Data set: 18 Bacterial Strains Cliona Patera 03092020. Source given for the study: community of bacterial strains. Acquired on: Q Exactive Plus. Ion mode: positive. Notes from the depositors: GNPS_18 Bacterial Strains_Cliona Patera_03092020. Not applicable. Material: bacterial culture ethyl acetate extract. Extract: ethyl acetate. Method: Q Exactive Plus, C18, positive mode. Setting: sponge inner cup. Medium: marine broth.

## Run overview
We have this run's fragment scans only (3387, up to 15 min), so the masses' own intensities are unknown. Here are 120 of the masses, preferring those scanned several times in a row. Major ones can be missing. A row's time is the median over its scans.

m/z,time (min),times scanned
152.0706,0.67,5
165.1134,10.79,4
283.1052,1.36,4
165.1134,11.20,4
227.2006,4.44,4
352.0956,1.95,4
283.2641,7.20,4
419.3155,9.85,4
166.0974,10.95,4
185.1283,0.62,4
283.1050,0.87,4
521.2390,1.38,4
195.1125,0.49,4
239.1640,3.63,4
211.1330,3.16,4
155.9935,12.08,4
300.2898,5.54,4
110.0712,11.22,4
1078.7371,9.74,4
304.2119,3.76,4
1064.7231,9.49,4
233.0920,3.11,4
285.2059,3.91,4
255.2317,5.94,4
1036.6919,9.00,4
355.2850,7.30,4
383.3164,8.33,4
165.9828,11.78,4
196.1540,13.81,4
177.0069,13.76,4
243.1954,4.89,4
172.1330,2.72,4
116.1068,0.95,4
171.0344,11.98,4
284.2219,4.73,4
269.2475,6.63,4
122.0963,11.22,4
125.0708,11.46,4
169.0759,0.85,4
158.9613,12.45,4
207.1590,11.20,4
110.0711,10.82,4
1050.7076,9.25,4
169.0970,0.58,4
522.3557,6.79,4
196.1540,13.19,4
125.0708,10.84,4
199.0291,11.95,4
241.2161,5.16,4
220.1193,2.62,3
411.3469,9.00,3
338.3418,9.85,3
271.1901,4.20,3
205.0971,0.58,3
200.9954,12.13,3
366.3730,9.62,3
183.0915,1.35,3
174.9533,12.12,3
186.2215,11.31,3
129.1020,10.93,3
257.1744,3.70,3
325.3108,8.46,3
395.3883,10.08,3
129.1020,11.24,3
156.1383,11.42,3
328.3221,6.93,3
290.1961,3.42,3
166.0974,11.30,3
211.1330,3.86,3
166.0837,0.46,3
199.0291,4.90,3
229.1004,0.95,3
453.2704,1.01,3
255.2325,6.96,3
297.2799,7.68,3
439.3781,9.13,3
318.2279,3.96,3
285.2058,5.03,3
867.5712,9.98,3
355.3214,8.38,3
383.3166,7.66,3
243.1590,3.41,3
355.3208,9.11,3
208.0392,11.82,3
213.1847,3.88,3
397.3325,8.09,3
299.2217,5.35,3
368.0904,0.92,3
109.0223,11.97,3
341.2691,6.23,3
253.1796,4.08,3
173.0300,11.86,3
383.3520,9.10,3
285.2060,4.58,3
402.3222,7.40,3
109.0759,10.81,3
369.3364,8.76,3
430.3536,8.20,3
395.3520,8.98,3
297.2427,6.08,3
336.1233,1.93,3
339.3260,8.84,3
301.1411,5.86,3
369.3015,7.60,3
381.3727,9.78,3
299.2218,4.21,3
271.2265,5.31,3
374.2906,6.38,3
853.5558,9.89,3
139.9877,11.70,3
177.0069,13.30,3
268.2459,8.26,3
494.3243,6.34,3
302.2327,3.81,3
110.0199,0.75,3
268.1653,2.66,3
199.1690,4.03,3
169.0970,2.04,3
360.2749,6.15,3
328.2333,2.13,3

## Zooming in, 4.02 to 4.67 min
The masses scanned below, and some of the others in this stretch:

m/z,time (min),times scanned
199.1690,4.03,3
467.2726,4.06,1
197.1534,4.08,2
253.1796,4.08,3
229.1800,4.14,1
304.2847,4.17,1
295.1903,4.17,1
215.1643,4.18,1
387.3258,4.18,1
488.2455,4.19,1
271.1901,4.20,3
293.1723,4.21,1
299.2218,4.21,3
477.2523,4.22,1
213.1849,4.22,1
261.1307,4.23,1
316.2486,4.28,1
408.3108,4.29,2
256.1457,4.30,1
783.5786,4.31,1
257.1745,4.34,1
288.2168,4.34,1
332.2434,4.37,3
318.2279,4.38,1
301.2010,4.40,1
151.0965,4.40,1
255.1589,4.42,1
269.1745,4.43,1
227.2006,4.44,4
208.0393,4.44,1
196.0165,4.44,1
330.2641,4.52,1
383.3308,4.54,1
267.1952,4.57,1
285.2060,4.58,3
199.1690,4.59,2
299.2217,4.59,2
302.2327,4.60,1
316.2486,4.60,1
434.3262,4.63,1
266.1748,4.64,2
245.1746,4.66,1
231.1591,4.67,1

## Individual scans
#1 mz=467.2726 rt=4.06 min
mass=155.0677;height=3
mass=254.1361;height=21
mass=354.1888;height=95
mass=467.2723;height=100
Tentative composition C22H40N2NaO7+.
Fragment ions:
- 254.1361 C11H21NNaO4+
- 354.1888 C16H29NNaO6+
- 467.2723 C22H40N2NaO7+ (precursor)

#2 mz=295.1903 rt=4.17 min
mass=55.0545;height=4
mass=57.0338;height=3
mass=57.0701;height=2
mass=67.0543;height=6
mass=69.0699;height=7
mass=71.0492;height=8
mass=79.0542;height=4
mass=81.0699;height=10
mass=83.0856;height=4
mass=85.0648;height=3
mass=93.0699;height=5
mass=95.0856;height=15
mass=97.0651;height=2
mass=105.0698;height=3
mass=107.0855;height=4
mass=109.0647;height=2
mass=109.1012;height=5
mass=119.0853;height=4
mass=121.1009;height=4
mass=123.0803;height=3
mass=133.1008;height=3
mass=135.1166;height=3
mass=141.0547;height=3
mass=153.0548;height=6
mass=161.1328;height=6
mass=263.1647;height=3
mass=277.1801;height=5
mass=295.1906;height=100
Tentatively 4-methoxy-6-(10-oxoundecyl)pyran-2-one, COc1cc(CCCCCCCCCC(C)=O)oc(=O)c1 (C17H26O4, [M+H]+).
Candidates for C17H26O4 [M+H]+, with the chance of each:
- 4-methoxy-6-(10-oxoundecyl)pyran-2-one, COc1cc(CCCCCCCCCC(C)=O)oc(=O)c1 0.66
- 3-(1-hydroxydodec-11-enylidene)oxane-2,4-dione, C=CCCCCCCCCCC(O)=C1C(=O)CCOC1=O 0.04
- other 0.30
Fragment ions:
- 55.0545 C4H7+
- 57.0338 C3H5O+
- 57.0701 C4H9+
- 67.0543 C5H7+
- 69.0699 C5H9+
- 71.0492 C4H7O+
- 79.0542 C6H7+
- 81.0699 C6H9+
- 83.0856 C6H11+
- 85.0648 C5H9O+
- 93.0699 C7H9+
- 95.0856 C7H11+
- 97.0651 C6H9O+
- 105.0698 C8H9+
- 107.0855 C8H11+
- 109.0647 C7H9O+
- 109.1012 C8H13+
- 119.0853 C9H11+
- 121.1009 C9H13+
- 123.0803 C8H11O+
- 133.1008 C10H13+
- 135.1166 C10H15+
- 141.0547 C7H9O3+
- 153.0548 C8H9O3+
- 161.1328 C12H17+
- 263.1647 C16H23O3+ loss of CH4O
- 277.1801 C17H25O3+ loss of H2O
- 295.1906 C17H27O4+ (precursor)

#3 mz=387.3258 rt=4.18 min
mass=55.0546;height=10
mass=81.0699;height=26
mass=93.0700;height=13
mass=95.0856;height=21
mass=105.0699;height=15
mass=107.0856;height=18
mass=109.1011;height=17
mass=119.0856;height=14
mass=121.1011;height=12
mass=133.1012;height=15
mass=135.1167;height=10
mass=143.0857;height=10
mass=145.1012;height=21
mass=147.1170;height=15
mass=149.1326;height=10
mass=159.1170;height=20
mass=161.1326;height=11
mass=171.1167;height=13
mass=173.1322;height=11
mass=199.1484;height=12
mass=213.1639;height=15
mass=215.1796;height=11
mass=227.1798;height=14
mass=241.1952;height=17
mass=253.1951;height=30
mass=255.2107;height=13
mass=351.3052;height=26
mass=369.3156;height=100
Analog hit: a known compound | CC(C)CCCC(C)C1CCC2C3CC4OC45CC(O)CCC5(C)C3CCC12C | [M+H]+ | delta -16.0313 | -CH4. So [M+H]+ of C26H42O2. Treat the relationship as a lead only.
Fragment ions:
- 55.0546 C4H7+
- 81.0699 C6H9+
- 93.0700 C7H9+
- 95.0856 C7H11+
- 105.0699 C8H9+
- 107.0856 C8H11+
- 109.1011 C8H13+
- 119.0856 C9H11+
- 121.1011 C9H13+
- 133.1012 C10H13+
- 135.1167 C10H15+
- 143.0857 C11H11+
- 145.1012 C11H13+
- 147.1170 C11H15+
- 149.1326 C11H17+
- 159.1170 C12H15+
- 161.1326 C12H17+
- 171.1167 C13H15+
- 173.1322 C13H17+
- 199.1484 C15H19+
- 213.1639 C16H21+
- 215.1796 C16H23+
- 227.1798 C17H23+
- 241.1952 C18H25+
- 255.2107 C19H27+
- 351.3052 C26H39+ loss of 2 H2O
- 369.3156 C26H41O+ loss of H2O

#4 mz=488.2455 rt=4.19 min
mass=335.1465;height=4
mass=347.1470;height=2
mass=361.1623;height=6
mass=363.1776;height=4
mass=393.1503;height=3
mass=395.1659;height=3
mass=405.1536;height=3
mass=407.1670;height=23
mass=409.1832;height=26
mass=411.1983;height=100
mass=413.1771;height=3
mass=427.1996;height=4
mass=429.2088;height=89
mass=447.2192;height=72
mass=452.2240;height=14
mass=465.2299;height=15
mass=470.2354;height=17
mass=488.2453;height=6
Precursor loses H2O to 470.2354, 2 H2O to 452.2240. Candidate ion formulas, none certain: C27H38NO5S+, score 0.41.

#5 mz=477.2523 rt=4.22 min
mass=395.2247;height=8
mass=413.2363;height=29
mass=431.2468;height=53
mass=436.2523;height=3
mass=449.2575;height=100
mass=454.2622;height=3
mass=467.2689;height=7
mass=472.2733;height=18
Precursor loses CO to 449.2575, CH2O2 to 431.2468, CH2O2 + H2O to 413.2363. Candidate ion formulas, none certain: C32H33N2O2+, score 0.17.

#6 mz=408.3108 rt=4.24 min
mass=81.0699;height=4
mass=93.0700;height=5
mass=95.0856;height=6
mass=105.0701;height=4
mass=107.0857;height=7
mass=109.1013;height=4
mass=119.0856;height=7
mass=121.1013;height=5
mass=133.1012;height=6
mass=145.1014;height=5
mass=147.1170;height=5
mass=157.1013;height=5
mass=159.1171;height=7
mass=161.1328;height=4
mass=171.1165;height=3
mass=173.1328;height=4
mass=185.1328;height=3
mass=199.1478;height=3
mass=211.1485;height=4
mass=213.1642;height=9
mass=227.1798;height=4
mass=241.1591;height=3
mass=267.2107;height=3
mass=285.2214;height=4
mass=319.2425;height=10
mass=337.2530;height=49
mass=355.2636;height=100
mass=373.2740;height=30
Composition C24H42NO4+; not identified further. Class: Steroids and steroid derivatives.
Fragment ions:
- 81.0699 C6H9+
- 93.0700 C7H9+
- 95.0856 C7H11+
- 107.0857 C8H11+
- 119.0856 C9H11+
- 121.1013 C9H13+
- 133.1012 C10H13+
- 145.1014 C11H13+
- 147.1170 C11H15+
- 157.1013 C12H13+
- 159.1171 C12H15+
- 173.1328 C13H17+
- 213.1642 C16H21+
- 319.2425 C24H31+
- 337.2530 C24H33O+
- 355.2636 C24H35O2+ loss of 2 H2O + NH3
- 373.2740 C24H37O3+ loss of H2O + NH3

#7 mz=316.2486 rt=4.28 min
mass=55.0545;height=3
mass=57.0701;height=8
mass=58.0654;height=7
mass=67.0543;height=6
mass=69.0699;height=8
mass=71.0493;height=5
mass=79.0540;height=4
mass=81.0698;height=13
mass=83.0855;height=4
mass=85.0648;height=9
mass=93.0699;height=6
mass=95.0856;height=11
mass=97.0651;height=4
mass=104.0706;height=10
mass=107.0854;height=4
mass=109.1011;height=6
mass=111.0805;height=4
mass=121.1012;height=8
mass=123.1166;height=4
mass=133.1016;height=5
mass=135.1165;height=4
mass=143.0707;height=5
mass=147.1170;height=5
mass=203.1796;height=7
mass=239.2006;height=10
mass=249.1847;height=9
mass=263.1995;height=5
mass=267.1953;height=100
Composition C17H34NO4+; not identified further.
Fragment ions:
- 57.0701 C4H9+
- 67.0543 C5H7+
- 69.0699 C5H9+
- 71.0493 C4H7O+
- 81.0698 C6H9+
- 85.0648 C5H9O+
- 93.0699 C7H9+
- 95.0856 C7H11+
- 97.0651 C6H9O+
- 109.1011 C8H13+
- 111.0805 C7H11O+
- 121.1012 C9H13+
- 133.1016 C10H13+
- 143.0707 C7H11O3+
- 147.1170 C11H15+
- 203.1796 C15H23+
- 239.2006 C15H27O2+ loss of C2H7NO2
- 249.1847 C16H25O2+
- 263.1995 C17H27O2+ loss of 2 H2O + NH3
- 267.1953 C16H27O3+

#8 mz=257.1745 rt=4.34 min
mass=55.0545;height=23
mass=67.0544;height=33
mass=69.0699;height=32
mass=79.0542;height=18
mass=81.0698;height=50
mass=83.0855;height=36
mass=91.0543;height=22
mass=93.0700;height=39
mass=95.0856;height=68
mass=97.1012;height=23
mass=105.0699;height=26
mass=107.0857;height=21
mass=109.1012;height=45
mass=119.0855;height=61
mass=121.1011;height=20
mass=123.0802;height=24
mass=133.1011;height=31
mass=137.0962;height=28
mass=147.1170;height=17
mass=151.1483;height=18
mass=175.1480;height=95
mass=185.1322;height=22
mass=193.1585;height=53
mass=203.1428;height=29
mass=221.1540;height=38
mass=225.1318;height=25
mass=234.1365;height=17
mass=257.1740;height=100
Composition C14H25O4+; not identified further.
Fragment ions:
- 55.0545 C4H7+
- 67.0544 C5H7+
- 69.0699 C5H9+
- 79.0542 C6H7+
- 81.0698 C6H9+
- 83.0855 C6H11+
- 91.0543 C7H7+
- 93.0700 C7H9+
- 95.0856 C7H11+
- 97.1012 C7H13+
- 105.0699 C8H9+
- 107.0857 C8H11+
- 109.1012 C8H13+
- 119.0855 C9H11+
- 121.1011 C9H13+
- 123.0802 C8H11O+
- 133.1011 C10H13+
- 137.0962 C9H13O+
- 147.1170 C11H15+
- 151.1483 C11H19+
- 175.1480 C13H19+
- 185.1322 C14H17+
- 193.1585 C13H21O+ loss of CH2O2 + H2O
- 203.1428 C14H19O+ loss of 3 H2O
- 221.1540 C14H21O2+ loss of 2 H2O
- 257.1740 C14H25O4+ (precursor)

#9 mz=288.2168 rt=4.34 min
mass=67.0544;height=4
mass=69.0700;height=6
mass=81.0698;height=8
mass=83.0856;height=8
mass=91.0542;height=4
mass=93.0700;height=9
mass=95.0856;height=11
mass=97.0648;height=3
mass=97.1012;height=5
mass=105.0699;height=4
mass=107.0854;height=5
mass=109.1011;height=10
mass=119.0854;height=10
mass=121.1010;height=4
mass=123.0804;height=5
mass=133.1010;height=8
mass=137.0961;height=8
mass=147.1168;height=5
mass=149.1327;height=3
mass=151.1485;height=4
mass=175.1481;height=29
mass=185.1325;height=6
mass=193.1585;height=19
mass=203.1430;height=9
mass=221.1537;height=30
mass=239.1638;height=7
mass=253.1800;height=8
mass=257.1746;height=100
Composition C15H30NO4+; not identified further.
Fragment ions:
- 67.0544 C5H7+
- 69.0700 C5H9+
- 81.0698 C6H9+
- 83.0856 C6H11+
- 93.0700 C7H9+
- 95.0856 C7H11+
- 97.1012 C7H13+
- 105.0699 C8H9+
- 107.0854 C8H11+
- 109.1011 C8H13+
- 119.0854 C9H11+
- 123.0804 C8H11O+
- 133.1010 C10H13+
- 137.0961 C9H13O+
- 147.1168 C11H15+
- 151.1485 C11H19+
- 175.1481 C13H19+
- 185.1325 C14H17+
- 193.1585 C13H21O+
- 203.1430 C14H19O+
- 221.1537 C14H21O2+
- 239.1638 C14H23O3+
- 253.1800 C15H25O3+ loss of H2O + NH3
- 257.1746 C14H25O4+ loss of CH5N

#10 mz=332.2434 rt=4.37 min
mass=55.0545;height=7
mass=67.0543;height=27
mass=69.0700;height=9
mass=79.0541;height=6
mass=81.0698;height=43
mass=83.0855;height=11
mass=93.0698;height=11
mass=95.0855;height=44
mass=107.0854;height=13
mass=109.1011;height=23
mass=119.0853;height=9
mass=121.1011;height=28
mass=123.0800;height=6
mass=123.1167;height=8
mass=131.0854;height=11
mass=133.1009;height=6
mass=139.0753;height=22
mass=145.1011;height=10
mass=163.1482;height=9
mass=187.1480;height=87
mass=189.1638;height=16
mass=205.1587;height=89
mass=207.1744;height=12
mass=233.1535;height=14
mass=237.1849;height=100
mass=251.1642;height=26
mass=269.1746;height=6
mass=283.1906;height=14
Likely formula C17H30O5 ([M+NH4]+, ion C17H34NO5+).
Fragment ions:
- 55.0545 C4H7+
- 67.0543 C5H7+
- 69.0700 C5H9+
- 79.0541 C6H7+
- 81.0698 C6H9+
- 83.0855 C6H11+
- 93.0698 C7H9+
- 95.0855 C7H11+
- 107.0854 C8H11+
- 109.1011 C8H13+
- 119.0853 C9H11+
- 121.1011 C9H13+
- 123.0800 C8H11O+
- 123.1167 C9H15+
- 131.0854 C10H11+
- 133.1009 C10H13+
- 139.0753 C8H11O2+
- 145.1011 C11H13+
- 163.1482 C12H19+
- 187.1480 C14H19+
- 189.1638 C14H21+
- 205.1587 C14H21O+
- 207.1744 C14H23O+
- 233.1535 C15H21O2+
- 237.1849 C15H25O2+
- 251.1642 C15H23O3+
- 269.1746 C15H25O4+
- 283.1906 C16H27O4+

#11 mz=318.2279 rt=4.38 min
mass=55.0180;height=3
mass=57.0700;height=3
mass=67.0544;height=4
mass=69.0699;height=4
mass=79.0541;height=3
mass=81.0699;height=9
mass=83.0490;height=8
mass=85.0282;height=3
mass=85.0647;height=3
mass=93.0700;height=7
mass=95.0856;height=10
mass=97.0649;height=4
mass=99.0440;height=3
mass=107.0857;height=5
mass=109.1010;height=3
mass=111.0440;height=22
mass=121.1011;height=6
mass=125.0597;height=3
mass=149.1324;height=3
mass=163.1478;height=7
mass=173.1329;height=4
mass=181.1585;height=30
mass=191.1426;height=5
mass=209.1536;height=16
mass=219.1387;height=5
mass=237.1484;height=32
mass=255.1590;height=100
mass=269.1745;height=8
Composition C16H32NO5+; not identified further.
Fragment ions:
- 81.0699 C6H9+
- 83.0490 C5H7O+
- 93.0700 C7H9+
- 95.0856 C7H11+
- 107.0857 C8H11+
- 111.0440 C6H7O2+
- 121.1011 C9H13+
- 163.1478 C12H19+
- 173.1329 C13H17+
- 181.1585 C12H21O+
- 191.1426 C13H19O+
- 209.1536 C13H21O2+
- 219.1387 C14H19O2+
- 237.1484 C14H21O3+
- 255.1590 C14H23O4+
- 269.1745 C15H25O4+

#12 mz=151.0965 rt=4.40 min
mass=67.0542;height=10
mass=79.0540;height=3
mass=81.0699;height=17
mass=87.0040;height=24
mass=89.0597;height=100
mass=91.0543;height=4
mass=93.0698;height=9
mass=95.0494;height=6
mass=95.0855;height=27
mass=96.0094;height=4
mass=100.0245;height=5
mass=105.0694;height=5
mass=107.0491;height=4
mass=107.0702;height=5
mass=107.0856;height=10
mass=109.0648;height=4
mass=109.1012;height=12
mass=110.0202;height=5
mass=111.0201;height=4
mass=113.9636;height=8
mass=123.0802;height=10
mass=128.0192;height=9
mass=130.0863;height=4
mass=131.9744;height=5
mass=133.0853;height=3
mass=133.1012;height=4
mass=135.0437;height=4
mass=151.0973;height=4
Tentatively Triethylene glycol, OCCOCCOCCO (C6H14O4, [M+H]+). Class: Organooxygen compounds.
Candidates for C6H14O4 [M+H]+, with the chance of each:
- Triethylene glycol, OCCOCCOCCO 0.60
- other 0.40
Fragment ions:
- 67.0542 C5H7+
- 89.0597 C4H9O2+ loss of C2H6O2
- 107.0702 C4H11O3+ loss of C2H4O
- 151.0973 C6H15O4+ (precursor)

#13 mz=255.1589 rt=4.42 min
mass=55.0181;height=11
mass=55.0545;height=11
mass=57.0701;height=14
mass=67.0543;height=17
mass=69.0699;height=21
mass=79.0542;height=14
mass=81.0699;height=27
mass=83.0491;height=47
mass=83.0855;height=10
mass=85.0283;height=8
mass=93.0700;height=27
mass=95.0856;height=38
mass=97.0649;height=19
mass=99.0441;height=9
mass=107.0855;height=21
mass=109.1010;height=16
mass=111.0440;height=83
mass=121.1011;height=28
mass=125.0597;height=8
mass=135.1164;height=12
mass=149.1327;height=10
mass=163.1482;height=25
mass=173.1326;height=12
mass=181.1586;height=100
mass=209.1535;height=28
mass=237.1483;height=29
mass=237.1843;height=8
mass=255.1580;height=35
Composition C14H23O4+; not identified further.
Fragment ions:
- 55.0181 C3H3O+
- 55.0545 C4H7+
- 57.0701 C4H9+
- 67.0543 C5H7+
- 69.0699 C5H9+
- 79.0542 C6H7+
- 81.0699 C6H9+
- 83.0491 C5H7O+
- 83.0855 C6H11+
- 85.0283 C4H5O2+
- 93.0700 C7H9+
- 95.0856 C7H11+
- 97.0649 C6H9O+
- 99.0441 C5H7O2+
- 107.0855 C8H11+
- 109.1010 C8H13+
- 111.0440 C6H7O2+
- 121.1011 C9H13+
- 125.0597 C7H9O2+
- 135.1164 C10H15+
- 149.1327 C11H17+
- 163.1482 C12H19+ loss of C2H4O4
- 173.1326 C13H17+
- 181.1586 C12H21O+ loss of C2H2O3
- 209.1535 C13H21O2+ loss of CH2O2
- 237.1483 C14H21O3+ loss of H2O
- 255.1580 C14H23O4+ (precursor)

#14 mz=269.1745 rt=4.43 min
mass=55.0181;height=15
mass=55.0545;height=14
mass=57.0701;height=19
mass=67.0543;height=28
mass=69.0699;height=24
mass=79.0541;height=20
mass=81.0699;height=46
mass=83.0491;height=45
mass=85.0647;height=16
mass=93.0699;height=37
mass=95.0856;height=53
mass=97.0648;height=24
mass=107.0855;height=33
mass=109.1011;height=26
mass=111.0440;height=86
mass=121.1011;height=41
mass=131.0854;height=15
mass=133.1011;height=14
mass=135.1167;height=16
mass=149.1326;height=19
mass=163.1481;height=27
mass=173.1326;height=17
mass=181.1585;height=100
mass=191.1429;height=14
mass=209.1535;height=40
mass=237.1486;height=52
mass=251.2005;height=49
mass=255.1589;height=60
Composition C15H25O4+; not identified further.
Fragment ions:
- 55.0181 C3H3O+
- 55.0545 C4H7+
- 57.0701 C4H9+
- 67.0543 C5H7+
- 69.0699 C5H9+
- 79.0541 C6H7+
- 81.0699 C6H9+
- 83.0491 C5H7O+
- 85.0647 C5H9O+
- 93.0699 C7H9+
- 95.0856 C7H11+
- 97.0648 C6H9O+
- 107.0855 C8H11+
- 109.1011 C8H13+
- 111.0440 C6H7O2+
- 121.1011 C9H13+
- 131.0854 C10H11+
- 133.1011 C10H13+
- 135.1167 C10H15+
- 149.1326 C11H17+
- 163.1481 C12H19+
- 173.1326 C13H17+
- 181.1585 C12H21O+ loss of C3H4O3
- 191.1429 C13H19O+ loss of C2H6O3
- 209.1535 C13H21O2+ loss of C2H4O2
- 237.1486 C14H21O3+ loss of CH4O
- 255.1589 C14H23O4+ loss of CH2

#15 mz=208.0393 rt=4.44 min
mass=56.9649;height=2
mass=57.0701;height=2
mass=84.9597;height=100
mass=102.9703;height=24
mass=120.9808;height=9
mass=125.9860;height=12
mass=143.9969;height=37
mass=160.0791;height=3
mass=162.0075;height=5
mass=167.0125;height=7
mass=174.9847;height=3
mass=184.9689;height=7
Reads as calcium adduct ion (CaC7H10N3O2+).

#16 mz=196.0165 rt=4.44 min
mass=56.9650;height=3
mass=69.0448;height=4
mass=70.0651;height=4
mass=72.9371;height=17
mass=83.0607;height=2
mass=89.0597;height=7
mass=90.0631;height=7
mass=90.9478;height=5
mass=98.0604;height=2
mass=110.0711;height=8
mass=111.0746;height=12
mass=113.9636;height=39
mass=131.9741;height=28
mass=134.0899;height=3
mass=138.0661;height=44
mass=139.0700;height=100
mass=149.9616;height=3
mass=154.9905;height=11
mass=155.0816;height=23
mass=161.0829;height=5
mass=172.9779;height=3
Likely inorganic or metal-containing ion.

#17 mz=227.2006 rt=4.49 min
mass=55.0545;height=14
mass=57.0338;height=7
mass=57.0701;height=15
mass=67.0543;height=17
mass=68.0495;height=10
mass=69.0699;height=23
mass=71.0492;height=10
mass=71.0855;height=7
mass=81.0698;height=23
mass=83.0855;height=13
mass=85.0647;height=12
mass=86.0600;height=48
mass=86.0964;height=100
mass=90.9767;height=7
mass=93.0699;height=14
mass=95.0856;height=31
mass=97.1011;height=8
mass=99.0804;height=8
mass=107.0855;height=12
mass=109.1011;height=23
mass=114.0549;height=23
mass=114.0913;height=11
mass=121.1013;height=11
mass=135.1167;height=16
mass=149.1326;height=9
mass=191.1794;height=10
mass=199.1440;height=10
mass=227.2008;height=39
Precursor loses 2 H2O to 191.1794. By mass alone: 109.1011 C8H13+, 99.0804 C6H11O+, 97.1011 C7H13+, 95.0856 C7H11+, 85.0647 C5H9O+, 83.0855 C6H11+, 81.0698 C6H9+, 71.0855 C5H11+, 71.0492 C4H7O+, 69.0699 C5H9+, 67.0543 C5H7+, 57.0701 C4H9+, 57.0338 C3H5O+, 55.0545 C4H7+.

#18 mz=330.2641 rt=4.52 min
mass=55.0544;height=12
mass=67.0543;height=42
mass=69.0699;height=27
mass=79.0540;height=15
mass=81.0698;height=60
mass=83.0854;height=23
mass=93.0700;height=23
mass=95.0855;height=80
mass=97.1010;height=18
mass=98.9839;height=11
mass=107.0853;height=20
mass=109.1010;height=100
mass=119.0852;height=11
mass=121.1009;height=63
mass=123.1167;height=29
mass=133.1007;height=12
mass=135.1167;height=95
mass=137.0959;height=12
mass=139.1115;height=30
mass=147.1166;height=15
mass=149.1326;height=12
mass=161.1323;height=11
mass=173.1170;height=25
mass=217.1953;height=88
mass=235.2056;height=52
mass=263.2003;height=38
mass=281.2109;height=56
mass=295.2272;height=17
Likely formula C18H32O4 ([M+NH4]+, ion C18H36NO4+).
Fragment ions:
- 55.0544 C4H7+
- 67.0543 C5H7+
- 69.0699 C5H9+
- 79.0540 C6H7+
- 81.0698 C6H9+
- 83.0854 C6H11+
- 93.0700 C7H9+
- 95.0855 C7H11+
- 97.1010 C7H13+
- 107.0853 C8H11+
- 109.1010 C8H13+
- 119.0852 C9H11+
- 121.1009 C9H13+
- 123.1167 C9H15+
- 133.1007 C10H13+
- 135.1167 C10H15+
- 137.0959 C9H13O+
- 139.1115 C9H15O+
- 147.1166 C11H15+
- 149.1326 C11H17+
- 161.1323 C12H17+
- 173.1170 C9H17O3+
- 217.1953 C16H25+
- 235.2056 C16H27O+
- 263.2003 C17H27O2+
- 281.2109 C17H29O3+
- 295.2272 C18H31O3+ loss of H2O + NH3

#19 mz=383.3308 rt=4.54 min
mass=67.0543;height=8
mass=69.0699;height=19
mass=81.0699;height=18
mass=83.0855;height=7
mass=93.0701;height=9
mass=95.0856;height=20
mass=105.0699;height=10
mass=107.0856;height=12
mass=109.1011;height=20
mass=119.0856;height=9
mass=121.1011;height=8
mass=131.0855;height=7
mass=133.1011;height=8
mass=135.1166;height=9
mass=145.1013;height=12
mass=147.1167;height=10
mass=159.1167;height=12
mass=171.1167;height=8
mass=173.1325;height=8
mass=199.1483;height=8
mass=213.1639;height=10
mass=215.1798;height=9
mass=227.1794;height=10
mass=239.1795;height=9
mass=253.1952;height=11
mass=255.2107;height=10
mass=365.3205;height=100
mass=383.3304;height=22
Composition C27H43O+; not identified further. Class: Steroids and steroid derivatives.
Fragment ions:
- 67.0543 C5H7+
- 69.0699 C5H9+
- 81.0699 C6H9+
- 83.0855 C6H11+
- 93.0701 C7H9+
- 95.0856 C7H11+
- 105.0699 C8H9+
- 107.0856 C8H11+
- 109.1011 C8H13+
- 119.0856 C9H11+
- 121.1011 C9H13+
- 131.0855 C10H11+
- 133.1011 C10H13+
- 135.1166 C10H15+
- 145.1013 C11H13+
- 147.1167 C11H15+
- 159.1167 C12H15+
- 171.1167 C13H15+
- 173.1325 C13H17+
- 199.1483 C15H19+
- 213.1639 C16H21+
- 215.1798 C16H23+
- 227.1794 C17H23+
- 239.1795 C18H23+
- 253.1952 C19H25+
- 255.2107 C19H27+
- 365.3205 C27H41+ loss of H2O
- 383.3304 C27H43O+ (precursor)

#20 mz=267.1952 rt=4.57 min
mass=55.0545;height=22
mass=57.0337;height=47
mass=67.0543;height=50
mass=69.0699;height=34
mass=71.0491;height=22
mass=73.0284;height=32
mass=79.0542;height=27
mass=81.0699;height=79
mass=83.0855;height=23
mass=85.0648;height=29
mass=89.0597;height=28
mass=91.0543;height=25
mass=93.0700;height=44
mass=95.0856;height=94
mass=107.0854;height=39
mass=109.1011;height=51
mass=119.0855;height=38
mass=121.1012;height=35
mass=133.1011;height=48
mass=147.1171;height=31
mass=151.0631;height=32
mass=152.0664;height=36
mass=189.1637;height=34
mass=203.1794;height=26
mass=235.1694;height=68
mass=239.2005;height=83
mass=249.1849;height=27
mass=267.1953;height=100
Composition C16H27O3+; not identified further.
Fragment ions:
- 55.0545 C4H7+
- 57.0337 C3H5O+
- 67.0543 C5H7+
- 69.0699 C5H9+
- 71.0491 C4H7O+
- 73.0284 C3H5O2+
- 79.0542 C6H7+
- 81.0699 C6H9+
- 83.0855 C6H11+
- 85.0648 C5H9O+
- 91.0543 C7H7+
- 93.0700 C7H9+
- 95.0856 C7H11+
- 107.0854 C8H11+
- 109.1011 C8H13+
- 119.0855 C9H11+
- 121.1012 C9H13+
- 133.1011 C10H13+
- 147.1171 C11H15+
- 189.1637 C14H21+ loss of C2H6O3
- 203.1794 C15H23+ loss of CH2O2 + H2O
- 235.1694 C15H23O2+ loss of CH4O
- 239.2005 C15H27O2+ loss of CO
- 249.1849 C16H25O2+ loss of H2O
- 267.1953 C16H27O3+ (precursor)

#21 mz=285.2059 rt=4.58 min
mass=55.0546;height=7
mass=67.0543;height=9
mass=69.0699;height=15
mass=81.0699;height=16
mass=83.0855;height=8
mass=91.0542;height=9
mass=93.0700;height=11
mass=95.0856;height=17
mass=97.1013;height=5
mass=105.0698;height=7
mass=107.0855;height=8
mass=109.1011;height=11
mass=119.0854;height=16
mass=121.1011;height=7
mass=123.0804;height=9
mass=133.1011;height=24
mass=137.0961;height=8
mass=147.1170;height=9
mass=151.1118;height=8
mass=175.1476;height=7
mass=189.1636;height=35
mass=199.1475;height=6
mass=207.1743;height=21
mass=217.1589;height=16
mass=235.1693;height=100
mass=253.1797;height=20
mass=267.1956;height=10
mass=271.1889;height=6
Likely formula C16H28O4 ([M+H]+, ion C16H29O4+).
Fragment ions:
- 55.0546 C4H7+
- 67.0543 C5H7+
- 69.0699 C5H9+
- 81.0699 C6H9+
- 83.0855 C6H11+
- 91.0542 C7H7+
- 93.0700 C7H9+
- 95.0856 C7H11+
- 97.1013 C7H13+
- 105.0698 C8H9+
- 107.0855 C8H11+
- 109.1011 C8H13+
- 119.0854 C9H11+
- 121.1011 C9H13+
- 123.0804 C8H11O+
- 133.1011 C10H13+
- 137.0961 C9H13O+
- 147.1170 C11H15+
- 151.1118 C10H15O+
- 175.1476 C13H19+
- 189.1636 C14H21+
- 199.1475 C15H19+
- 207.1743 C14H23O+ loss of C2H6O3
- 217.1589 C15H21O+
- 235.1693 C15H23O2+
- 253.1797 C15H25O3+ loss of CH4O
- 267.1956 C16H27O3+ loss of H2O

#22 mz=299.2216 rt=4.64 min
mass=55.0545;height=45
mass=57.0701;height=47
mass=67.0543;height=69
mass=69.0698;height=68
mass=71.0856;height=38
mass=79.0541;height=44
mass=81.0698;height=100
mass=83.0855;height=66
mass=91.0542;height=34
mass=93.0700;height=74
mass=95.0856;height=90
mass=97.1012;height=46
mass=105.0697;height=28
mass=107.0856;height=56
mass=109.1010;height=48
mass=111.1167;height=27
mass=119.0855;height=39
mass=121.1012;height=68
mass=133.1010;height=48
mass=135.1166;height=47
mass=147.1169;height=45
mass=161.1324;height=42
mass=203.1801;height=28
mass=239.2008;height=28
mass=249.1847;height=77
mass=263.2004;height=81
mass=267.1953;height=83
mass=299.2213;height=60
Composition C17H31O4+; not identified further.
Fragment ions:
- 55.0545 C4H7+
- 57.0701 C4H9+
- 67.0543 C5H7+
- 69.0698 C5H9+
- 71.0856 C5H11+
- 79.0541 C6H7+
- 81.0698 C6H9+
- 83.0855 C6H11+
- 91.0542 C7H7+
- 93.0700 C7H9+
- 95.0856 C7H11+
- 97.1012 C7H13+
- 105.0697 C8H9+
- 107.0856 C8H11+
- 109.1010 C8H13+
- 111.1167 C8H15+
- 119.0855 C9H11+
- 121.1012 C9H13+
- 133.1010 C10H13+
- 135.1166 C10H15+
- 147.1169 C11H15+
- 161.1324 C12H17+
- 203.1801 C15H23+
- 239.2008 C15H27O2+ loss of C2H4O2
- 249.1847 C16H25O2+
- 263.2004 C17H27O2+ loss of 2 H2O
- 267.1953 C16H27O3+ loss of CH4O
- 299.2213 C17H31O4+ (precursor)

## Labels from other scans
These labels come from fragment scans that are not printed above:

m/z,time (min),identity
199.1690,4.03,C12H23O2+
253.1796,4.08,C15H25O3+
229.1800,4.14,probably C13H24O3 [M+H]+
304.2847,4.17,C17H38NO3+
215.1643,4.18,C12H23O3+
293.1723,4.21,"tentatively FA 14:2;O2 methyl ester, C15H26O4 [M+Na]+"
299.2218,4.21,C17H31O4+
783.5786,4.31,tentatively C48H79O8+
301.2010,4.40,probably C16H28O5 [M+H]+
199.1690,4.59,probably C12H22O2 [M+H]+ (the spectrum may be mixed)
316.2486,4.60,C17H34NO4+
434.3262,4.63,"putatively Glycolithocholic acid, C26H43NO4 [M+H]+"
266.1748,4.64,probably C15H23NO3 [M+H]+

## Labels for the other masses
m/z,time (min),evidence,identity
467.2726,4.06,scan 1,tentatively C22H40N2NaO7+
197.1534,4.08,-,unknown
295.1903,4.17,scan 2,"tentatively 4-methoxy-6-(10-oxoundecyl)pyran-2-one, C17H26O4 [M+H]+"
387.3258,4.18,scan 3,probably C26H42O2 [M+H]+
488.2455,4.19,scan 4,unknown
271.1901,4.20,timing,probably [M+H]+ of the molecule that gives 293.1723 (tentatively FA 14:2;O2 methyl ester)
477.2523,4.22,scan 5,unknown
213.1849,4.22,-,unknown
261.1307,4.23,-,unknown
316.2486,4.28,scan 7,C17H34NO4+
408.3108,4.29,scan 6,C24H42NO4+
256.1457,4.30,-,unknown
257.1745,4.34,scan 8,C14H25O4+
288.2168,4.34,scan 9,C15H30NO4+
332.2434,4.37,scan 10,probably C17H30O5 [M+NH4]+
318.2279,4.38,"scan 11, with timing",probably [M+NH4]+ of the molecule that gives 301.2010 (C16H28O5)
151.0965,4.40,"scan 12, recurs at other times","tentatively Triethylene glycol, C6H14O4 [M+H]+, usually a lab contaminant (perhaps background, or a peak's tail)"
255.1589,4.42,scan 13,C14H23O4+
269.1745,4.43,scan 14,C15H25O4+
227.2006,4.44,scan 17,unknown
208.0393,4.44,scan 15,probably a calcium adduct ion
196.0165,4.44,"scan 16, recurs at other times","probably an inorganic or metal-containing ion (perhaps background, or a peak's tail)"
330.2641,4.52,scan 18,probably C18H32O4 [M+NH4]+
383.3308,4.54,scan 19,C27H43O+
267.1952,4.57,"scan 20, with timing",probably [M+H-H2O]+ of the molecule that gives 285.2060 (C16H28O4)
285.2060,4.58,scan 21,probably C16H28O4 [M+H]+
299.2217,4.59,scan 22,C17H31O4+
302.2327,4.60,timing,probably [M+NH4]+ of the molecule that gives 285.2060 (C16H28O4)
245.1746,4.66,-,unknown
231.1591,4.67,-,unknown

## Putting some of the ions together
- At 4.21 min, 2 masses probably come from one molecule, tentatively FA 14:2;O2 methyl ester (C15H26O4): 293.1723 [M+Na]+ and 271.1901 [M+H]+.
- At 4.40 min, 2 masses probably come from one molecule, C16H28O5: 301.2010 [M+H]+ and 318.2279 [M+NH4]+.
- At 4.58 min, 3 masses probably come from one molecule, C16H28O4: 285.2060 [M+H]+, 302.2327 [M+NH4]+ and 267.1952 [M+H-H2O]+.